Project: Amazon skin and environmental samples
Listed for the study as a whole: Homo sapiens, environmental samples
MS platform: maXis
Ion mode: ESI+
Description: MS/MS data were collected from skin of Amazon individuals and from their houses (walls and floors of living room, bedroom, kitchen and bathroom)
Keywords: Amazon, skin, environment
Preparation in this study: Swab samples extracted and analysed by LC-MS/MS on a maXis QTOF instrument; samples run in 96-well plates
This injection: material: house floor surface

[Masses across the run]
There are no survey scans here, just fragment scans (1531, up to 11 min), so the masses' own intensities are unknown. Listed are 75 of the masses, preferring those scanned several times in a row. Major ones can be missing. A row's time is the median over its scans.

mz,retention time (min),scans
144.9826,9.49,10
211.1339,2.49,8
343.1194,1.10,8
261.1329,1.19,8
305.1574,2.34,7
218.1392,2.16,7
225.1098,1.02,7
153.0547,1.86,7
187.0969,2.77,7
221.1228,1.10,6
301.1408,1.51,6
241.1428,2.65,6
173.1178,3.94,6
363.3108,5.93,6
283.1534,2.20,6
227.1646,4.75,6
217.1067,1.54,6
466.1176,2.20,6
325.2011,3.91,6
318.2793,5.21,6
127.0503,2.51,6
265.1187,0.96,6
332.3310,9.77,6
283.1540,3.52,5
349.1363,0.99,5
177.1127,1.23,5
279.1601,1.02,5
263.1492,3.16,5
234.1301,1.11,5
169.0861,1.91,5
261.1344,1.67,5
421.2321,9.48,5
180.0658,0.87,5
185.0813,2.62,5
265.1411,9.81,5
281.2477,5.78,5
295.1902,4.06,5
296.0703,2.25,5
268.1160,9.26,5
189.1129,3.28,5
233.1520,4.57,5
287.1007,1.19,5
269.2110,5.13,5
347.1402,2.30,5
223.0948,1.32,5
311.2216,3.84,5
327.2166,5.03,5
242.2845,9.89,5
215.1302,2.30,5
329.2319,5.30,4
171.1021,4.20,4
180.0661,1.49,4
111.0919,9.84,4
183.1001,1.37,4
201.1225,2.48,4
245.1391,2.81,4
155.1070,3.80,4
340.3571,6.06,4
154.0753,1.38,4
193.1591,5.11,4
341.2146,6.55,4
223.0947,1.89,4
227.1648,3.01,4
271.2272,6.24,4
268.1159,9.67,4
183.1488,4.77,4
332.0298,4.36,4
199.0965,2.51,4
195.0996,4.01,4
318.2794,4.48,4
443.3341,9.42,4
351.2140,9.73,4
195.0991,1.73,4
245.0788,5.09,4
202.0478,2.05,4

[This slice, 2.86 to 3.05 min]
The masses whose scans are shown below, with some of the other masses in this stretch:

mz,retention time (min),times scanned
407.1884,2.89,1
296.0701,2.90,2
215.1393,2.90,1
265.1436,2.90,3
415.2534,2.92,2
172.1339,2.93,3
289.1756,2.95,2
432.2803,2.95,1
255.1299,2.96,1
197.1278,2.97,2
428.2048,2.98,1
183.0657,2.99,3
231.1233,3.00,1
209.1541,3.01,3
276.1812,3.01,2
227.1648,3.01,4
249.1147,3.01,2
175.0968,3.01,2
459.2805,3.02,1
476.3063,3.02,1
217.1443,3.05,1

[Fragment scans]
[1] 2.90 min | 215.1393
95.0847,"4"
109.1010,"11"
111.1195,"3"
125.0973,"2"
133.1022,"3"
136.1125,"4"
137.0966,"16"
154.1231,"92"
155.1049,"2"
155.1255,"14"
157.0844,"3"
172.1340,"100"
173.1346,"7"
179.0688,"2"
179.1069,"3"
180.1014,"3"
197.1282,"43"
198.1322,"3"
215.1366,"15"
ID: Composition C10H19N2O3+; not identified further.

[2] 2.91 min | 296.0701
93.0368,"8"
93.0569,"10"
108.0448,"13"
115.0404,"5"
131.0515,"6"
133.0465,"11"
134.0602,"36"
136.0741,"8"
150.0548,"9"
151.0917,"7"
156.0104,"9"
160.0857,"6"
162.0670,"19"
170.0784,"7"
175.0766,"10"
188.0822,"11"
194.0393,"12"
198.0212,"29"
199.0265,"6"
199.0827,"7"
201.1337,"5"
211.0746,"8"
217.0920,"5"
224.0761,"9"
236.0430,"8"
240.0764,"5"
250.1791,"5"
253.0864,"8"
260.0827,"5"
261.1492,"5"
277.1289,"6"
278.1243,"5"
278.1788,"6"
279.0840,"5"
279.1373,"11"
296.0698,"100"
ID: Acetyl-sulfamethoxazole, CC(=O)Nc1ccc(S(=O)(=O)Nc2cc(C)on2)cc1; C12H13N3O4S, [M+H]+. No standard was run. Likely class: Benzene and substituted derivatives.
Candidates for C12H13N3O4S [M+H]+, with the chance of each: Acetyl-sulfamethoxazole, CC(=O)Nc1ccc(S(=O)(=O)Nc2cc(C)on2)cc1: 100%; none of these: 0%

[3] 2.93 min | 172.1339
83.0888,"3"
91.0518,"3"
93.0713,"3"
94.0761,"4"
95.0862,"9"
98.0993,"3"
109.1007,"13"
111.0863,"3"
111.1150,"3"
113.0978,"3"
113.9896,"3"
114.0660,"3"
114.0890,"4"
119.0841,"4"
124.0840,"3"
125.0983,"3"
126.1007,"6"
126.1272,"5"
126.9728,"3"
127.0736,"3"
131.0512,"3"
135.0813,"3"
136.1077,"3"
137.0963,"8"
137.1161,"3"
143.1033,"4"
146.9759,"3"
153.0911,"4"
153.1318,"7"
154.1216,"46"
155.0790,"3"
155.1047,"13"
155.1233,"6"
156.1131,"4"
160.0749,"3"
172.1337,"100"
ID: Precursor loses H2O + NH3 to 137.0963. Composition C9H18NO2+; not identified further. This scan alone may not settle the call.

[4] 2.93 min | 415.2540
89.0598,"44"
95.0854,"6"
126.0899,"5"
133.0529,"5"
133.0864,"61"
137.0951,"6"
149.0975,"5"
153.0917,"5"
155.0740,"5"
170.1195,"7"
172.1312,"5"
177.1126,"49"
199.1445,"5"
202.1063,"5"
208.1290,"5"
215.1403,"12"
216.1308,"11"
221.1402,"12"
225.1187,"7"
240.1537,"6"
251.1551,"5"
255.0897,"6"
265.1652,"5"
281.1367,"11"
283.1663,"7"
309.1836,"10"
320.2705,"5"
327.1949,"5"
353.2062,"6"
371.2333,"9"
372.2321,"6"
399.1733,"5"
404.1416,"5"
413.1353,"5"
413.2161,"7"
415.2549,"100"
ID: [M+H]+ of C18H38O10, probably Nonaethylene glycol, OCCOCCOCCOCCOCCOCCOCCOCCOCCO. Likely class: Organooxygen compounds.
Candidates for C18H38O10 [M+H]+, with the chance of each: Nonaethylene glycol, OCCOCCOCCOCCOCCOCCOCCOCCOCCO: 80%; OCCOCCOCCOCC(COCCO)COCCOCCOCCO: 6%; OCCOCCOCCOCCOCCOCC(O)CCC(CO)(CO)CO: 4%; none of these: 10%

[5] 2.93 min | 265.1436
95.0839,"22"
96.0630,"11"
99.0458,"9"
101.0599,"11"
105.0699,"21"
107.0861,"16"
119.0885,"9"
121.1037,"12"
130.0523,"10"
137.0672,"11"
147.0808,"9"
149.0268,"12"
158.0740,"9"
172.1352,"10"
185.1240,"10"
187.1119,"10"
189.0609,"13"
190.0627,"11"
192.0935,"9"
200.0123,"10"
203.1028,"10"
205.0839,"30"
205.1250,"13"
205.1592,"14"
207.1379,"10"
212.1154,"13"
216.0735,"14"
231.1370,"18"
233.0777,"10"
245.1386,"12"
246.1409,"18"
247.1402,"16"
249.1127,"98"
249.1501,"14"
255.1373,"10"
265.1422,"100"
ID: Composition C15H21O4+; not identified further.

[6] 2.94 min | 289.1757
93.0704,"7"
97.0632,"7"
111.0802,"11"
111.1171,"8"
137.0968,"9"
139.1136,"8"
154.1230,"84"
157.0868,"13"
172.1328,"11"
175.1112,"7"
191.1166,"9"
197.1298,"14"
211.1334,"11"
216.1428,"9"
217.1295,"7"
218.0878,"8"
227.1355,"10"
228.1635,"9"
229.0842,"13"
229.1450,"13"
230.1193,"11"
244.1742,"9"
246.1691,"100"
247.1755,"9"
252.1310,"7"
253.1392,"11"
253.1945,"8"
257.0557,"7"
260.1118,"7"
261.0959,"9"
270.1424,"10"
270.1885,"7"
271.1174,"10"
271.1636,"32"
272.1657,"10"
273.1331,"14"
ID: Precursor loses H2O to 271.1636, HNCO to 246.1691. Ion formula probably C13H25N2O5+.

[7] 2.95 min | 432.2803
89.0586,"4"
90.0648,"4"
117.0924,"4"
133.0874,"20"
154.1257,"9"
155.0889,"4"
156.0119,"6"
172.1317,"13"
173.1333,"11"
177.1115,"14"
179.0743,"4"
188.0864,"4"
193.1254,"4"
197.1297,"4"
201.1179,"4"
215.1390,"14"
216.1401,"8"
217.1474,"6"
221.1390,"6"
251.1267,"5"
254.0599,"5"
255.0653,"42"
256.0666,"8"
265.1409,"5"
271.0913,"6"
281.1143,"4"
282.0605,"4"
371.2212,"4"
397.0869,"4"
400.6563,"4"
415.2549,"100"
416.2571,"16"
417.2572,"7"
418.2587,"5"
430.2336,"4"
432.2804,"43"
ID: Elutes with scan 4, and the two masses fit one molecule, C18H38O10, as [M+H]+ there and [M+NH4]+ here. That would make the ion C18H42NO10+.

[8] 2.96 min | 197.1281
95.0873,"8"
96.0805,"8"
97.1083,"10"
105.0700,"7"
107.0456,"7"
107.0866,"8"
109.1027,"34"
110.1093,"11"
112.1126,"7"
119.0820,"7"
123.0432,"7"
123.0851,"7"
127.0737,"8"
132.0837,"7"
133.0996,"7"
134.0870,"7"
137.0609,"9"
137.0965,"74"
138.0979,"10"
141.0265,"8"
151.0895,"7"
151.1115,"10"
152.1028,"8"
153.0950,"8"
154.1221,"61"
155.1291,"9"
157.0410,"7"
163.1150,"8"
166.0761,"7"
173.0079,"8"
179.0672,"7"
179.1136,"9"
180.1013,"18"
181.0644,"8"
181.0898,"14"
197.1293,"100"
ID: Composition C10H17N2O2+; not identified further.

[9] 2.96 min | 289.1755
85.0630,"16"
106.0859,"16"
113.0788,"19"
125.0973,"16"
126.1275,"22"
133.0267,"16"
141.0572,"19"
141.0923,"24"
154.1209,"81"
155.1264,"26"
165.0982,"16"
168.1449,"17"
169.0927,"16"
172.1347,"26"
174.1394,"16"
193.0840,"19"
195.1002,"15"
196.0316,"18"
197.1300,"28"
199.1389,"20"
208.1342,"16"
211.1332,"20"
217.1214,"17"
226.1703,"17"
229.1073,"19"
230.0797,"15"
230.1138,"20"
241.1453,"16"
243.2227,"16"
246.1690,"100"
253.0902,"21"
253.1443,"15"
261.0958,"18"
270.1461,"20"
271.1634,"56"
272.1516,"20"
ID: Precursor loses H2O to 271.1634, HNCO to 246.1690. Fragments with one fitting formula: 126.1275 C8H16N+, 106.0859 C4H12NO2+. No confident formula. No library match.

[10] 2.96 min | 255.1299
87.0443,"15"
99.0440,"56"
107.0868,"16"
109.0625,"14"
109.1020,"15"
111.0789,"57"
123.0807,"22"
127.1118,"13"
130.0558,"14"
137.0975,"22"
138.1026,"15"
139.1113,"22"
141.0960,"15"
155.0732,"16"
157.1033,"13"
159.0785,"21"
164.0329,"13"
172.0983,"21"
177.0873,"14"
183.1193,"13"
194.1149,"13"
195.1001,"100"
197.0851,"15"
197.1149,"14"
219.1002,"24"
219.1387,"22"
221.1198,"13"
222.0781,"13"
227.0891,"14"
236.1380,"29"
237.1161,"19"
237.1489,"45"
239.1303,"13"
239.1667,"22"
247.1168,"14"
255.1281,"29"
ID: Fragments with one fitting formula: 87.0443 C4H7O2+. No confident formula. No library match.

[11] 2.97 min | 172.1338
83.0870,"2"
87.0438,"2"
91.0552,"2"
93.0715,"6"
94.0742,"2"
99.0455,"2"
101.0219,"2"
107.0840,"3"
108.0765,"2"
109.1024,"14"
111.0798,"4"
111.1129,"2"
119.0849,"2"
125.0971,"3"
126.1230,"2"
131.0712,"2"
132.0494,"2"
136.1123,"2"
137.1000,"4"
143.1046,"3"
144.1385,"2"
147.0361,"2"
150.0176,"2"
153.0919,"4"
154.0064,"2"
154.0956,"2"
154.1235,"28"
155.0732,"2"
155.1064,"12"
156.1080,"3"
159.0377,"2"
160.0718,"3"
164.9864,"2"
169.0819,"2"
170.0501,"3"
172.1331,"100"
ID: Precursor loses NH3 to 155.1064, H2O to 154.1235. C9H18NO2+; most likely C9H17NO2 as [M+H]+. No structure assigned.
Candidates for C9H17NO2 [M+H]+, with the chance of each: gabapentin, NCC1(CC(=O)O)CCCCC1: 10%; none of these: 90%

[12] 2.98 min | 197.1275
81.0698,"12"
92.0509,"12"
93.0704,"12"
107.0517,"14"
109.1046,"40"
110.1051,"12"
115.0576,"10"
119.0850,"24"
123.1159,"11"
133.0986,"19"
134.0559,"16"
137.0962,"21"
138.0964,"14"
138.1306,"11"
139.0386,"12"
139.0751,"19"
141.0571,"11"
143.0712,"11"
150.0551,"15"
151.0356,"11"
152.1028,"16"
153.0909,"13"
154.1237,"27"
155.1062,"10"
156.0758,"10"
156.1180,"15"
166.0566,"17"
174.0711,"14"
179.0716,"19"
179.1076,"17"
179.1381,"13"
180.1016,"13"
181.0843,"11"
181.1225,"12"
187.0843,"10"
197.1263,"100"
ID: Precursor loses NH3 to 180.1016. Fragments with one fitting formula: 154.1237 C9H16NO+, 119.0850 C9H11+, 93.0704 C7H9+, 81.0698 C6H9+. No confident formula. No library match.

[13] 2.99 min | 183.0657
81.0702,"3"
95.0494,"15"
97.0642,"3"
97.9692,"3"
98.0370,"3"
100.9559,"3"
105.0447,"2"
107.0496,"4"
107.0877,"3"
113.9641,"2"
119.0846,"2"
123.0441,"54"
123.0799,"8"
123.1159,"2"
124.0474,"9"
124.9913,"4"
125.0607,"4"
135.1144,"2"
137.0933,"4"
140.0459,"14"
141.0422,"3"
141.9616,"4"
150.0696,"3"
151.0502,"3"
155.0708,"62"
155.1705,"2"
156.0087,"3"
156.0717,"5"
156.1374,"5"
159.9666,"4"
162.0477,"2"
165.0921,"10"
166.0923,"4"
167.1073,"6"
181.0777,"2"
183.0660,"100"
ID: Precursor loses CO to 155.0708, C2H4O2 to 123.0441. Tentatively Syringaldehyde, COc1cc(C=O)cc(OC)c1O (C9H10O4, [M+H]+). Likely class: Phenols.
Candidates for C9H10O4 [M+H]+, with the chance of each: Syringaldehyde, COc1cc(C=O)cc(OC)c1O: 68%; none of these: 32%

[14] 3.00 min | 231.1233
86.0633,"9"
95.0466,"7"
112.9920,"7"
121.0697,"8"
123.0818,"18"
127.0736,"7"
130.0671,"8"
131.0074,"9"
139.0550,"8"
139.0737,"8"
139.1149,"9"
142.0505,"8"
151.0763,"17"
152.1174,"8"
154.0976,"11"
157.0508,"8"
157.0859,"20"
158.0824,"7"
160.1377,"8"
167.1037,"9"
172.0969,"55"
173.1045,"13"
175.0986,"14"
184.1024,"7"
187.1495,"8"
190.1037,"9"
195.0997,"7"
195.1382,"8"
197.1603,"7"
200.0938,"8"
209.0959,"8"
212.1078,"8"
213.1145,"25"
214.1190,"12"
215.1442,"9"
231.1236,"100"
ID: Ion formula probably C11H19O5+. This scan alone may not settle the call.

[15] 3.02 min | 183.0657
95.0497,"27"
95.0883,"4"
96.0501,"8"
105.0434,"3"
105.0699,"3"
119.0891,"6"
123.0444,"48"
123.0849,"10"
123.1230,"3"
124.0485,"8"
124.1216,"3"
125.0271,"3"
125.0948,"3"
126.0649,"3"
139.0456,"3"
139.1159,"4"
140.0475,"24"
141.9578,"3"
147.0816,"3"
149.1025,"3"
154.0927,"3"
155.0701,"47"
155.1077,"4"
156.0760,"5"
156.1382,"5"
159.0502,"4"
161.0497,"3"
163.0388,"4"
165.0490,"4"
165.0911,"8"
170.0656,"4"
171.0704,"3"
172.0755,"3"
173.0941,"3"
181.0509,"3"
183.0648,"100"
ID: Precursor loses CO to 155.0701, C2H4O2 to 123.0444. C9H11O4+; most likely C9H10O4 as [M+H]+. No structure assigned. This scan alone may not settle the call.
Candidates for C9H10O4 [M+H]+, with the chance of each: Syringaldehyde, COc1cc(C=O)cc(OC)c1O: 29%; 2-hydroxy-3,4-dimethoxybenzaldehyde, COc1ccc(C=O)c(O)c1OC: 4%; 4,5-dihydroxy-2-methoxy-3-methylbenzaldehyde, COc1c(C=O)cc(O)c(O)c1C: 3%; none of these: 64%

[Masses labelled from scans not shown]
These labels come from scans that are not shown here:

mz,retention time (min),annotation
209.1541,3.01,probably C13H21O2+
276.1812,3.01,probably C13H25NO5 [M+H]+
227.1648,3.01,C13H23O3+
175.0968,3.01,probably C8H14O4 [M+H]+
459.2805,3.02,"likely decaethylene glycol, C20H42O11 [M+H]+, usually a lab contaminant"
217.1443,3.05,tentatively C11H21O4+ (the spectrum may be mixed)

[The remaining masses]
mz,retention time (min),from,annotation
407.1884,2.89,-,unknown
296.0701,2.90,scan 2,"Acetyl-sulfamethoxazole, C12H13N3O4S [M+H]+"
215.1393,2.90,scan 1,C10H19N2O3+
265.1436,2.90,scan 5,probably C15H21O4+
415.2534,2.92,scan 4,"likely Nonaethylene glycol, C18H38O10 [M+H]+, usually a lab contaminant"
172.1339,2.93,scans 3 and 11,probably C9H17NO2 [M+H]+
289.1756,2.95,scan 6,tentatively C13H25N2O5+
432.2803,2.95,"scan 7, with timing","probably [M+NH4]+ of the molecule that gives 415.2534 (likely Nonaethylene glycol), usually a lab contaminant"
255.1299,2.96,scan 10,unknown
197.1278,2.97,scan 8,C10H17N2O2+
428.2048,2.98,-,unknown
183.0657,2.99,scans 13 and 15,"tentatively Syringaldehyde, C9H10O4 [M+H]+"
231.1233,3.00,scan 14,tentatively C11H19O5+
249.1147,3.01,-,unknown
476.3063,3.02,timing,"probably [M+NH4]+ of the molecule that gives 459.2805 (likely decaethylene glycol), usually a lab contaminant"

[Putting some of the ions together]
- At 2.92 min, 2 masses probably come from one molecule, likely Nonaethylene glycol (C18H38O10), usually a lab contaminant: 415.2534 [M+H]+ and 432.2803 [M+NH4]+.
- At 3.02 min, 2 masses probably come from one molecule, likely decaethylene glycol (C20H42O11), usually a lab contaminant: 459.2805 [M+H]+ and 476.3063 [M+NH4]+.